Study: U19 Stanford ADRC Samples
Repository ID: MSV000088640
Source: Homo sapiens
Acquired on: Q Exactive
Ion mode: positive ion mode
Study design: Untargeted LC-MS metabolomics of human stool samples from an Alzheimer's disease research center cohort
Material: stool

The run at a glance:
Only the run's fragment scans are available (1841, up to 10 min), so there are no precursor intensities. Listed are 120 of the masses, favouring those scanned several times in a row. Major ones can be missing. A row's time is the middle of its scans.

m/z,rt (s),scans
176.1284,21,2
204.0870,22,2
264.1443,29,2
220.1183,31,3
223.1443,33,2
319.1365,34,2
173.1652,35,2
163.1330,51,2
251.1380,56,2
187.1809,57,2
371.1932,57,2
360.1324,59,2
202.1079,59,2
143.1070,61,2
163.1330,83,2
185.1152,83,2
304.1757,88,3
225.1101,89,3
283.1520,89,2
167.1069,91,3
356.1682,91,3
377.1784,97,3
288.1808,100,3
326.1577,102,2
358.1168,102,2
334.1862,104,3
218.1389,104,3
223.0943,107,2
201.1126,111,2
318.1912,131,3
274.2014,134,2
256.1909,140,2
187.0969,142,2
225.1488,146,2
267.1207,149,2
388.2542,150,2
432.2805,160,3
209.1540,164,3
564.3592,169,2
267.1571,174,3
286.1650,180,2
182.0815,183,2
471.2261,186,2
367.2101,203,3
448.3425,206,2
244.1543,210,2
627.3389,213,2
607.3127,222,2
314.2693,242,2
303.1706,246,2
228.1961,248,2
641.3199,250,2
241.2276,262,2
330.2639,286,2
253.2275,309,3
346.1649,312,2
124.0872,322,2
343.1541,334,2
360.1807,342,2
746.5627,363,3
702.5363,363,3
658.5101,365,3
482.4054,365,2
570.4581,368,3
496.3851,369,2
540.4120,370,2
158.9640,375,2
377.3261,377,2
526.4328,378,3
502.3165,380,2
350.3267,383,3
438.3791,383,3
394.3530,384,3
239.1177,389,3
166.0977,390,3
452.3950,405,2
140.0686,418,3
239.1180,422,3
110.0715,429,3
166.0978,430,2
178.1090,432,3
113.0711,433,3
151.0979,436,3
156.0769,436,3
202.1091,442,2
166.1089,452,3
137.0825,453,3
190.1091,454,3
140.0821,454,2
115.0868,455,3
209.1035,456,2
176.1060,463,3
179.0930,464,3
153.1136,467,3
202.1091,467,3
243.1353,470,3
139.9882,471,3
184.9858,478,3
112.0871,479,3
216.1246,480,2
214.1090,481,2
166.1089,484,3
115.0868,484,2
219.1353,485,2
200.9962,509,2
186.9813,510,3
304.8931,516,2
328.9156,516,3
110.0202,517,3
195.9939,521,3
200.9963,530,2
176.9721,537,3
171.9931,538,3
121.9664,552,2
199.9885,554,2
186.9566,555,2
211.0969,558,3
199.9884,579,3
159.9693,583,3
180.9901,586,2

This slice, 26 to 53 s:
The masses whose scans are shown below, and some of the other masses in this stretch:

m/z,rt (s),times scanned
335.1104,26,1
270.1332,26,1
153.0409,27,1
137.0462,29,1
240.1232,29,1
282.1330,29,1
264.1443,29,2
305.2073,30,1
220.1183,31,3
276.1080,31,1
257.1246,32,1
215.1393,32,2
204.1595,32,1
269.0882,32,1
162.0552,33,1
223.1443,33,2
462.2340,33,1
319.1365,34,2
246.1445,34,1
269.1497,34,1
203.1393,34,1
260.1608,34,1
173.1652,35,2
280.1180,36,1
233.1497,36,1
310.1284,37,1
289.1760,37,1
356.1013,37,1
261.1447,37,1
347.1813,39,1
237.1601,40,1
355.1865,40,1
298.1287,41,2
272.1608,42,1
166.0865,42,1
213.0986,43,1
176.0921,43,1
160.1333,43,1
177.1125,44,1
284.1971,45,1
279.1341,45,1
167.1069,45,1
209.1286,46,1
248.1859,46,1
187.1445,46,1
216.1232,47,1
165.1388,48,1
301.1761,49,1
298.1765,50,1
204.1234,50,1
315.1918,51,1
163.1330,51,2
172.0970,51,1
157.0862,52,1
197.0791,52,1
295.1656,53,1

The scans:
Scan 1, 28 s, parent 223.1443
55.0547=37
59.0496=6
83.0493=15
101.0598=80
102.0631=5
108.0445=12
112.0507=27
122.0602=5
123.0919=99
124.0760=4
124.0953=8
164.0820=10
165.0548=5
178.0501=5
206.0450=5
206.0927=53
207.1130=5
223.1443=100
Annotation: The ion is C12H19N2O2+. Estimated probability 0.96.
Peak formulas, by exact mass: m/z 223.1443 precursor; m/z 207.1130 C11H15N2O2+ (CH4 lost); m/z 124.0760 C7H10NO+ (C5H9NO lost); m/z 123.0919 C7H11N2+; m/z 122.0602 C7H8NO+; m/z 108.0445 C6H6NO+; m/z 101.0598 C5H9O2+; m/z 83.0493 C5H7O+; m/z 59.0496 C3H7O+; m/z 55.0547 C4H7+

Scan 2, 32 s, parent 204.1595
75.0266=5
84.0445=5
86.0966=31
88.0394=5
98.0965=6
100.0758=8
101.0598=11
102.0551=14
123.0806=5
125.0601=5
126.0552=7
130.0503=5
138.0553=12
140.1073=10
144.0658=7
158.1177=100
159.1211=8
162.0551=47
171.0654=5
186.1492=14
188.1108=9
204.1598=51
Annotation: C10H22NO3+; most likely C10H21NO3 as [M+H]+. No structure assigned. Estimated probability 0.90.
Peak formulas, by exact mass: m/z 204.1598 precursor; m/z 186.1492 C10H20NO2+ (H2O lost); m/z 158.1177 C8H16NO2+ (C2H6O lost); m/z 140.1073 C8H14NO+; m/z 123.0806 C8H11O+; m/z 102.0551 C4H8NO2+; m/z 101.0598 C5H9O2+; m/z 100.0758 C5H10NO+; m/z 98.0965 C6H12N+; m/z 88.0394 C3H6NO2+; m/z 86.0966 C5H12N+; m/z 84.0445 C4H6NO+

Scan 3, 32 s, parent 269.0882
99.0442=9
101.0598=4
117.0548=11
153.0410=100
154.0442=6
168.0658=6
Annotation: C10H13N4O5+; most likely C10H12N4O5 as [M+H]+. No structure assigned. Estimated probability 0.91.
Peak formulas, by exact mass: m/z 168.0658 C8H10NO3+; m/z 153.0410 C5H5N4O2+; m/z 117.0548 C5H9O3+; m/z 101.0598 C5H9O2+; m/z 99.0442 C5H7O2+

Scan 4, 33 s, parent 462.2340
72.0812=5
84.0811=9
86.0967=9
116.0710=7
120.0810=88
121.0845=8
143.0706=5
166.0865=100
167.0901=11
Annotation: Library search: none. No formula scored well. Fragments with one fitting formula: 143.0706 C7H11O3+, 120.0810 C8H10N+, 116.0710 C5H10NO2+, 86.0967 C5H12N+, 84.0811 C5H10N+. Possible markers: 120.0810 (phenylalanine immonium).

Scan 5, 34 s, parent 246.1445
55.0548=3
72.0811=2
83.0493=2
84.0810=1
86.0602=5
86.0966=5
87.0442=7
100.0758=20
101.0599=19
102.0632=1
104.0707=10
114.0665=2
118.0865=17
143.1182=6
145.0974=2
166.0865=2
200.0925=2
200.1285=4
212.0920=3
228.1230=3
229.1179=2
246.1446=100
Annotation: C10H20N3O4+; most likely C10H19N3O4 as [M+H]+. No structure assigned. Estimated probability 0.96. Likely class: Carboxylic acids and derivatives.
Ranked candidates for C10H19N3O4 [M+H]+: 6% Asparaginyl-Isoleucine, CCC(C)C(NC(=O)C(N)CC(N)=O)C(=O)O; 5% Asn-Leu, CC(C)CC(NC(=O)C(N)CC(N)=O)C(=O)O; 89% none of these
Peak formulas, by exact mass: m/z 246.1446 precursor; m/z 229.1179 C10H17N2O4+ (NH3 lost); m/z 200.0925 C9H14NO4+ (CH6N2 lost); m/z 166.0865 C9H12NO2+; m/z 145.0974 C6H13N2O2+; m/z 143.1182 C7H15N2O+; m/z 118.0865 C5H12NO2+; m/z 114.0665 C4H8N3O+; m/z 104.0707 C4H10NO2+; m/z 101.0599 C5H9O2+; m/z 100.0758 C5H10NO+; m/z 87.0442 C4H7O2+; m/z 86.0966 C5H12N+; m/z 86.0602 C4H8NO+; m/z 84.0810 C5H10N+; m/z 83.0493 C5H7O+; m/z 72.0811 C4H10N+; m/z 55.0548 C4H7+

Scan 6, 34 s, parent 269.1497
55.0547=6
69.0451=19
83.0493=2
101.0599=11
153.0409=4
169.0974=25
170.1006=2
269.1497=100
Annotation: Ion formula probably C13H21N2O4+. Estimated probability 0.69.
Ranked candidates for C13H21N2O4 [M]+: 17% O=C(O)CCCCn1cc[n+](CCCCC(=O)O)c1 (in silico); 83% none of these
Peak formulas, by exact mass: m/z 269.1497 precursor; m/z 169.0974 C8H13N2O2+; m/z 101.0599 C5H9O2+; m/z 83.0493 C5H7O+; m/z 69.0451 C3H5N2+; m/z 55.0547 C4H7+

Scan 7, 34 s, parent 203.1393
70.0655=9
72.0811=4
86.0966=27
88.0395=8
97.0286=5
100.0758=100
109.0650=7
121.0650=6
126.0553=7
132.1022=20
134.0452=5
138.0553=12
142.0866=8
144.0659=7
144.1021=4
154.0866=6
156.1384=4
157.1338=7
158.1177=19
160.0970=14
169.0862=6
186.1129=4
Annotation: C9H19N2O3+; most likely C9H18N2O3 as [M+H]+. No structure assigned. Estimated probability 0.93. Likely class: Carboxylic acids and derivatives.
Ranked candidates for C9H18N2O3 [M+H]+: 11% Ala-Leu, CC(C)CC(NC(=O)C(C)N)C(=O)O; 8% Ala-Ile, CCC(C)C(NC(=O)C(C)N)C(=O)O; 81% none of these
Peak formulas, by exact mass: m/z 186.1129 C9H16NO3+ (NH3 lost); m/z 160.0970 C7H14NO3+ (C2H5N lost); m/z 158.1177 C8H16NO2+ (CH3NO lost); m/z 157.1338 C8H17N2O+ (CH2O2 lost); m/z 154.0866 C8H12NO2+; m/z 144.1021 C7H14NO2+ (C2H5NO lost); m/z 144.0659 C6H10NO3+ (C3H9N lost); m/z 142.0866 C7H12NO2+ (C2H7NO lost); m/z 132.1022 C6H14NO2+ (C3H5NO lost); m/z 126.0553 C6H8NO2+; m/z 121.0650 C8H9O+; m/z 109.0650 C7H9O+; m/z 100.0758 C5H10NO+; m/z 97.0286 C5H5O2+; m/z 88.0395 C3H6NO2+; m/z 86.0966 C5H12N+; m/z 72.0811 C4H10N+; m/z 70.0655 C4H8N+

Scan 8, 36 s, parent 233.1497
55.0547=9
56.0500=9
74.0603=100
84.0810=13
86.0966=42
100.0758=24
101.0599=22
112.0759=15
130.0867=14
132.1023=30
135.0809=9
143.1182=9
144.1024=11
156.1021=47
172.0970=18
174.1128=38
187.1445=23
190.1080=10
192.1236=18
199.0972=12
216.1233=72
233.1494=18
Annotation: C10H21N2O4+; most likely C10H20N2O4 as [M+H]+. No structure assigned. Estimated probability 0.96.
Peak formulas, by exact mass: m/z 233.1494 precursor; m/z 216.1233 C10H18NO4+ (NH3 lost); m/z 192.1236 C8H18NO4+ (C2H3N lost); m/z 190.1080 C8H16NO4+ (C2H5N lost); m/z 187.1445 C9H19N2O2+ (CH2O2 lost); m/z 174.1128 C8H16NO3+ (C2H5NO lost); m/z 172.0970 C8H14NO3+ (C2H7NO lost); m/z 156.1021 C8H14NO2+ (C2H7NO2 lost); m/z 144.1024 C7H14NO2+ (C3H7NO2 lost); m/z 143.1182 C7H15N2O+ (C3H6O3 lost); m/z 135.0809 C9H11O+; m/z 132.1023 C6H14NO2+; m/z 130.0867 C6H12NO2+; m/z 112.0759 C6H10NO+; m/z 101.0599 C5H9O2+; m/z 100.0758 C5H10NO+; m/z 86.0966 C5H12N+; m/z 84.0810 C5H10N+; m/z 74.0603 C3H8NO+; m/z 56.0500 C3H6N+; m/z 55.0547 C4H7+

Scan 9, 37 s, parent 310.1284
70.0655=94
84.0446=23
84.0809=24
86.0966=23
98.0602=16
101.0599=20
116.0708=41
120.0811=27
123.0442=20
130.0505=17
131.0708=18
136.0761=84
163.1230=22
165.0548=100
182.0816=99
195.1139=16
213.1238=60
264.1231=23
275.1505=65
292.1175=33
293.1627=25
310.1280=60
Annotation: The ion is C15H20NO6+. Estimated probability 0.99. Likely class: Carboxylic acids and derivatives.
Peak formulas, by exact mass: m/z 310.1280 precursor; m/z 292.1175 C15H18NO5+ (H2O lost); m/z 264.1231 C14H18NO4+ (CH2O2 lost); m/z 182.0816 C9H12NO3+; m/z 165.0548 C9H9O3+; m/z 136.0761 C8H10NO+; m/z 131.0708 C6H11O3+; m/z 130.0505 C5H8NO3+; m/z 123.0442 C7H7O2+; m/z 120.0811 C8H10N+; m/z 116.0708 C5H10NO2+; m/z 101.0599 C5H9O2+; m/z 98.0602 C5H8NO+; m/z 86.0966 C5H12N+; m/z 84.0809 C5H10N+; m/z 84.0446 C4H6NO+; m/z 70.0655 C4H8N+

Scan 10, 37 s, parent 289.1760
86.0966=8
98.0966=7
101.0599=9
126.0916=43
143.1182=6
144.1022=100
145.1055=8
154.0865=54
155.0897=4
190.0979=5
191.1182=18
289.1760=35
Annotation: C13H25N2O5+; most likely C13H24N2O5 as [M+H]+. No structure assigned. Estimated probability 0.96. Likely class: Carboxylic acids and derivatives.
Peak formulas, by exact mass: m/z 289.1760 precursor; m/z 191.1182 C11H15N2O+; m/z 154.0865 C8H12NO2+; m/z 144.1022 C7H14NO2+; m/z 143.1182 C7H15N2O+; m/z 126.0916 C7H12NO+; m/z 101.0599 C5H9O2+; m/z 98.0966 C6H12N+; m/z 86.0966 C5H12N+

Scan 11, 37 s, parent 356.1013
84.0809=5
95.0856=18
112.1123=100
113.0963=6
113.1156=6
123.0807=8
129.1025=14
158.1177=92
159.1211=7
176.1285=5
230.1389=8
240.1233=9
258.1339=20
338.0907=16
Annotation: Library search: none. Formula candidates: C12H22NO9S+, score 0.87; C15H19ClN3O5+, score 0.10. Under C12H22NO9S+: peaks explained: 338.0907 C12H20NO8S+, 258.1339 C12H20NO5+, 230.1389 C11H20NO4+, 176.1285 C8H18NO3+, 158.1177 C8H16NO2+, 123.0807 C8H11O+, 113.0963 C7H13O+, 112.1123 C7H14N+, 95.0856 C7H11+, 84.0809 C5H10N+. Mass differences fit H2O to 338.0907.

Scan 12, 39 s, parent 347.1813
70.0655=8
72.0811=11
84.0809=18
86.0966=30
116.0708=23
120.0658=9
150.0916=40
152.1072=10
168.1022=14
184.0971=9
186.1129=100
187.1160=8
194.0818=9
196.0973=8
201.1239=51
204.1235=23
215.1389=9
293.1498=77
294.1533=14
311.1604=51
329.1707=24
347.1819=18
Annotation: C15H27N2O7+; most likely C15H26N2O7 as [M+H]+. No structure assigned. Estimated probability 0.74.
Peak formulas, by exact mass: m/z 347.1819 precursor; m/z 329.1707 C15H25N2O6+ (H2O lost); m/z 311.1604 C15H23N2O5+ (2 H2O lost); m/z 293.1498 C15H21N2O4+ (3 H2O lost); m/z 215.1389 C10H19N2O3+; m/z 204.1235 C9H18NO4+; m/z 201.1239 C9H17N2O3+; m/z 196.0973 C10H14NO3+; m/z 186.1129 C9H16NO3+; m/z 184.0971 C9H14NO3+; m/z 168.1022 C9H14NO2+; m/z 152.1072 C9H14NO+; m/z 150.0916 C9H12NO+; m/z 120.0658 C4H10NO3+; m/z 116.0708 C5H10NO2+; m/z 86.0966 C5H12N+; m/z 84.0809 C5H10N+; m/z 72.0811 C4H10N+; m/z 70.0655 C4H8N+

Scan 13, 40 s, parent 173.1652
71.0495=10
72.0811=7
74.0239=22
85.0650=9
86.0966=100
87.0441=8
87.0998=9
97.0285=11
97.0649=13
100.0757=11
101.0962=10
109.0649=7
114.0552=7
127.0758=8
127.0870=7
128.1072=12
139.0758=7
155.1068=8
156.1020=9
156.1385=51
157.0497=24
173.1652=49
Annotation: C9H21N2O+; most likely C9H20N2O as [M+H]+. No structure assigned. Estimated probability 0.94.
Peak formulas, by exact mass: m/z 173.1652 precursor; m/z 156.1385 C9H18NO+ (NH3 lost); m/z 128.1072 C7H14NO+ (C2H7N lost); m/z 101.0962 C6H13O+ (C3H8N2 lost); m/z 100.0757 C5H10NO+ (C4H11N lost); m/z 86.0966 C5H12N+ (C4H9NO lost); m/z 85.0650 C5H9O+ (C4H12N2 lost); m/z 72.0811 C4H10N+; m/z 71.0495 C4H7O+

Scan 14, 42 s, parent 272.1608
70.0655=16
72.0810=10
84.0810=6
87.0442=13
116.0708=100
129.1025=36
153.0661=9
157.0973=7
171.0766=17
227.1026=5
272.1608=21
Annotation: C12H22N3O4+; most likely C12H21N3O4 as [M+H]+. No structure assigned. Estimated probability 0.97. Likely class: Carboxylic acids and derivatives.
Ranked candidates for C12H21N3O4 [M+H]+: 13% Gly-Val-Pro, CC(C)C(NC(=O)CN)C(=O)N1CCCC1C(=O)O; 4% CCC(C)C(NC(N)=O)C(=O)N1CCCC1C(=O)O (in silico); 83% none of these
Peak formulas, by exact mass: m/z 272.1608 precursor; m/z 227.1026 C10H15N2O4+ (C2H7N lost); m/z 171.0766 C7H11N2O3+; m/z 157.0973 C7H13N2O2+; m/z 153.0661 C7H9N2O2+; m/z 129.1025 C6H13N2O+; m/z 116.0708 C5H10NO2+; m/z 87.0442 C4H7O2+; m/z 84.0810 C5H10N+; m/z 72.0810 C4H10N+; m/z 70.0655 C4H8N+

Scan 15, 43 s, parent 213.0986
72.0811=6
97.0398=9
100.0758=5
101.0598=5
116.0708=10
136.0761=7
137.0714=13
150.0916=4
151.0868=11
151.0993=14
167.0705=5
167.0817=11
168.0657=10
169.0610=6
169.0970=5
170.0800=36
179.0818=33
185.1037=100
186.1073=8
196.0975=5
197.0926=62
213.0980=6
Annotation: C8H13N4O3+; most likely C8H12N4O3 as [M+H]+. No structure assigned. Estimated probability 0.90.
Ranked candidates for C8H12N4O3 [M+H]+: 48% CN(C=O)c1c(N)n(C)c(=O)n(C)c1=O; 52% none of these
Peak formulas, by exact mass: m/z 213.0980 precursor; m/z 185.1037 C7H13N4O2+ (CO lost); m/z 170.0800 C6H10N4O2+•; m/z 169.0610 C7H9N2O3+ (CH4N2 lost); m/z 137.0714 C7H9N2O+ (CH4N2O2 lost); m/z 116.0708 C5H10NO2+ (C3H3N3O lost); m/z 101.0598 C5H9O2+; m/z 100.0758 C5H10NO+; m/z 97.0398 C4H5N2O+; m/z 72.0811 C4H10N+

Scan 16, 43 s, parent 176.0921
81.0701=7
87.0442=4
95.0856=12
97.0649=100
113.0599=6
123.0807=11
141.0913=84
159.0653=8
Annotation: The ion is C7H14NO4+.

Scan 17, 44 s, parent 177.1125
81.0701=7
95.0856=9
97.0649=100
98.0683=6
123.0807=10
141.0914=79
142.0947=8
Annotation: C8H17O4+; most likely C8H16O4 as [M+H]+. No structure assigned. Estimated probability 0.97.
Ranked candidates for C8H16O4 [M+H]+: 18% CC(O)C1(O)CCC(O)OC1C (in silico); 4% 2,3-Dihydropyrenophorolic acid, CC(O)CCC(O)CCC(=O)O; 78% none of these
Peak formulas, by exact mass: m/z 141.0914 C8H13O2+ (2 H2O lost); m/z 123.0807 C8H11O+ (3 H2O lost); m/z 97.0649 C6H9O+; m/z 95.0856 C7H11+; m/z 81.0701 C6H9+

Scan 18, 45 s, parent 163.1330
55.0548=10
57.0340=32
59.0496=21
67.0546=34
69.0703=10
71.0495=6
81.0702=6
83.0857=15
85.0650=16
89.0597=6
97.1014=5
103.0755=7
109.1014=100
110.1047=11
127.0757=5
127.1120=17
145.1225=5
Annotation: C8H19O3+; most likely C8H18O3 as [M+H]+. No structure assigned. Estimated probability 0.95.
Peak formulas, by exact mass: m/z 145.1225 C8H17O2+ (H2O lost); m/z 127.1120 C8H15O+ (2 H2O lost); m/z 109.1014 C8H13+ (3 H2O lost); m/z 103.0755 C5H11O2+ (C3H8O lost); m/z 97.1014 C7H13+; m/z 89.0597 C4H9O2+ (C4H10O lost); m/z 85.0650 C5H9O+; m/z 83.0857 C6H11+; m/z 81.0702 C6H9+; m/z 71.0495 C4H7O+; m/z 69.0703 C5H9+; m/z 67.0546 C5H7+; m/z 59.0496 C3H7O+; m/z 57.0340 C3H5O+; m/z 55.0548 C4H7+

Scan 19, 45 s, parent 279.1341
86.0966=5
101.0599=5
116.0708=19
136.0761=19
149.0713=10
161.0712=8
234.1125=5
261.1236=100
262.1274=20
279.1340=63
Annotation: C14H19N2O4+; most likely C14H18N2O4 as [M+H]+. No structure assigned. Estimated probability 0.96. Likely class: Carboxylic acids and derivatives.
Peak formulas, by exact mass: m/z 279.1340 precursor; m/z 261.1236 C14H17N2O3+ (H2O lost); m/z 234.1125 C13H16NO3+ (CH3NO lost); m/z 161.0712 C9H9N2O+; m/z 149.0713 C8H9N2O+; m/z 136.0761 C8H10NO+; m/z 116.0708 C5H10NO2+; m/z 101.0599 C5H9O2+; m/z 86.0966 C5H12N+

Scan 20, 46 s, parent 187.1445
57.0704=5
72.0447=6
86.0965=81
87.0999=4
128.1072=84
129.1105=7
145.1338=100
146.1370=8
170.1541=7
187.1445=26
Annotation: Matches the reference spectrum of N-(5-acetamidopentyl)acetamide. Formula C9H18N2O2, ion [M+H]+, structure CC(=O)NCCCCCNC(C)=O.
Peak formulas, by exact mass: m/z 187.1445 precursor; m/z 145.1338 C7H17N2O+ (C2H2O lost); m/z 128.1072 C7H14NO+ from *CCCCCNC(C)=O; m/z 86.0965 C5H12N+; m/z 72.0447 C3H6NO+

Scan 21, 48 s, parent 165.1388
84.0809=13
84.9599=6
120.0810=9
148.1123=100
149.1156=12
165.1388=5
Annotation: The ion is C10H17N2+. Estimated probability 0.99.
Ranked candidates for C10H16N2 [M+H]+: 14% 2-(1-methylpyrrol-2-yl)piperidine, Cn1cccc1C1CCCCN1; 86% none of these
Peak formulas, by exact mass: m/z 165.1388 precursor; m/z 148.1123 C10H14N+ (NH3 lost); m/z 120.0810 C8H10N+ (C2H7N lost); m/z 84.0809 C5H10N+ (C5H7N lost)

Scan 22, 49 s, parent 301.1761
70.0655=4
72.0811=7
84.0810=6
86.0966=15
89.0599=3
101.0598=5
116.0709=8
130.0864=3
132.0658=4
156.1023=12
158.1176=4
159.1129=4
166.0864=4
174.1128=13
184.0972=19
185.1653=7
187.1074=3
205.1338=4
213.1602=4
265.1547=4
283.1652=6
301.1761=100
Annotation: The ion is C14H25N2O5+. Estimated probability 0.99.
Peak formulas, by exact mass: m/z 301.1761 precursor; m/z 283.1652 C14H23N2O4+ (H2O lost); m/z 265.1547 C14H21N2O3+ (2 H2O lost); m/z 213.1602 C11H21N2O2+ (C3H4O3 lost); m/z 205.1338 C12H17N2O+; m/z 187.1074 C8H15N2O3+; m/z 185.1653 C10H21N2O+; m/z 184.0972 C9H14NO3+; m/z 174.1128 C8H16NO3+; m/z 166.0864 C9H12NO2+; m/z 159.1129 C7H15N2O2+; m/z 158.1176 C8H16NO2+; m/z 156.1023 C8H14NO2+; m/z 132.0658 C5H10NO3+; m/z 130.0864 C6H12NO2+; m/z 116.0709 C5H10NO2+; m/z 101.0598 C5H9O2+; m/z 89.0599 C4H9O2+; m/z 86.0966 C5H12N+; m/z 84.0810 C5H10N+; m/z 72.0811 C4H10N+; m/z 70.0655 C4H8N+

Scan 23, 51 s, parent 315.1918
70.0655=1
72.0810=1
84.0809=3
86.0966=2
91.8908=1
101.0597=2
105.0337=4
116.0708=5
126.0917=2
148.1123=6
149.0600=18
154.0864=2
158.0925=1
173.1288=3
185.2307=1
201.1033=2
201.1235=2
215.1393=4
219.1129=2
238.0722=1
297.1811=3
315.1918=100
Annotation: C15H27N2O5+; most likely C15H26N2O5 as [M+H]+. No structure assigned. Estimated probability 0.82.
Ranked candidates for C15H26N2O5 [M+H]+: 10% CC(C)C(NC(=O)OC(C)(C)C)C(=O)N1CCCC1C(=O)O; 90% none of these
Peak formulas, by exact mass: m/z 315.1918 precursor; m/z 297.1811 C15H25N2O4+ (H2O lost); m/z 219.1129 C12H15N2O2+; m/z 215.1393 C10H19N2O3+; m/z 201.1235 C9H17N2O3+; m/z 201.1033 C12H13N2O+; m/z 173.1288 C8H17N2O2+; m/z 154.0864 C8H12NO2+; m/z 149.0600 C9H9O2+; m/z 148.1123 C10H14N+; m/z 126.0917 C7H12NO+; m/z 116.0708 C5H10NO2+; m/z 105.0337 C7H5O+; m/z 101.0597 C5H9O2+; m/z 86.0966 C5H12N+; m/z 84.0809 C5H10N+; m/z 72.0810 C4H10N+; m/z 70.0655 C4H8N+

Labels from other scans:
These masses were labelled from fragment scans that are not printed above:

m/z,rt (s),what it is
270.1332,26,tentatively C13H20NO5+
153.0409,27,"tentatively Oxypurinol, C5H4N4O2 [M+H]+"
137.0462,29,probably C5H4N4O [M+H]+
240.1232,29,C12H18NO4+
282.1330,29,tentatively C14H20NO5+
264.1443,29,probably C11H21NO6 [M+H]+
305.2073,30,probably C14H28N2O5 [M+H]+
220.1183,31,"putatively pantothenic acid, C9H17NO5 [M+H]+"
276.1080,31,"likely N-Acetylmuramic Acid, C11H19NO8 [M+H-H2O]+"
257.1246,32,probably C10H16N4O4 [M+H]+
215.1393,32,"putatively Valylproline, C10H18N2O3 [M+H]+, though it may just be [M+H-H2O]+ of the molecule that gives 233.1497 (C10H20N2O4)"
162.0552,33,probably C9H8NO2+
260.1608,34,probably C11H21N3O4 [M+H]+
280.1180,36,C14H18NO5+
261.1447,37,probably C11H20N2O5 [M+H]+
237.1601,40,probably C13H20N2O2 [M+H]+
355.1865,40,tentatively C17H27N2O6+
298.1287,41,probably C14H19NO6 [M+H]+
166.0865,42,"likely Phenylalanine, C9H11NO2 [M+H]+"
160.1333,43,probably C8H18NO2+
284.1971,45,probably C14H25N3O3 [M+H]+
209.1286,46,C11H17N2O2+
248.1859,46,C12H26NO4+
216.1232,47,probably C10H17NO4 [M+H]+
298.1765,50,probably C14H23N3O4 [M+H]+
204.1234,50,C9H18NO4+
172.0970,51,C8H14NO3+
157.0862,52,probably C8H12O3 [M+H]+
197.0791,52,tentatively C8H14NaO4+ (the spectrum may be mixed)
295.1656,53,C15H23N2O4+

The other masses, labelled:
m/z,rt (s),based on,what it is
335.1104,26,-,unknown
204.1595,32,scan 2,probably C10H21NO3 [M+H]+
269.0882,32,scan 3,probably C10H12N4O5 [M+H]+
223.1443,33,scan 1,C12H19N2O2+
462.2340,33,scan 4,unknown
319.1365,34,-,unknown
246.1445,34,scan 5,probably C10H19N3O4 [M+H]+
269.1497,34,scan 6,tentatively C13H21N2O4+
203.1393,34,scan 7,probably C9H18N2O3 [M+H]+
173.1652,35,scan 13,probably C9H20N2O [M+H]+
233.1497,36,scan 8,probably C10H20N2O4 [M+H]+
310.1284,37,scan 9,C15H20NO6+
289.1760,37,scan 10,probably C13H24N2O5 [M+H]+
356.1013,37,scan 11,unknown
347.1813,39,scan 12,probably C15H26N2O7 [M+H]+
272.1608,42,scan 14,probably C12H21N3O4 [M+H]+
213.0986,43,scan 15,probably C8H12N4O3 [M+H]+
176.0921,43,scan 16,probably C7H14NO4+
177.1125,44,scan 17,probably C8H16O4 [M+H]+
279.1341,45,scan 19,probably C14H18N2O4 [M+H]+
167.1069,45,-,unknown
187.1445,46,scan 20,"putatively N-(5-acetamidopentyl)acetamide, C9H18N2O2 [M+H]+"
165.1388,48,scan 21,C10H17N2+
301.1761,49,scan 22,C14H25N2O5+
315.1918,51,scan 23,probably C15H26N2O5 [M+H]+
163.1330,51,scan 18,probably C8H18O3 [M+H]+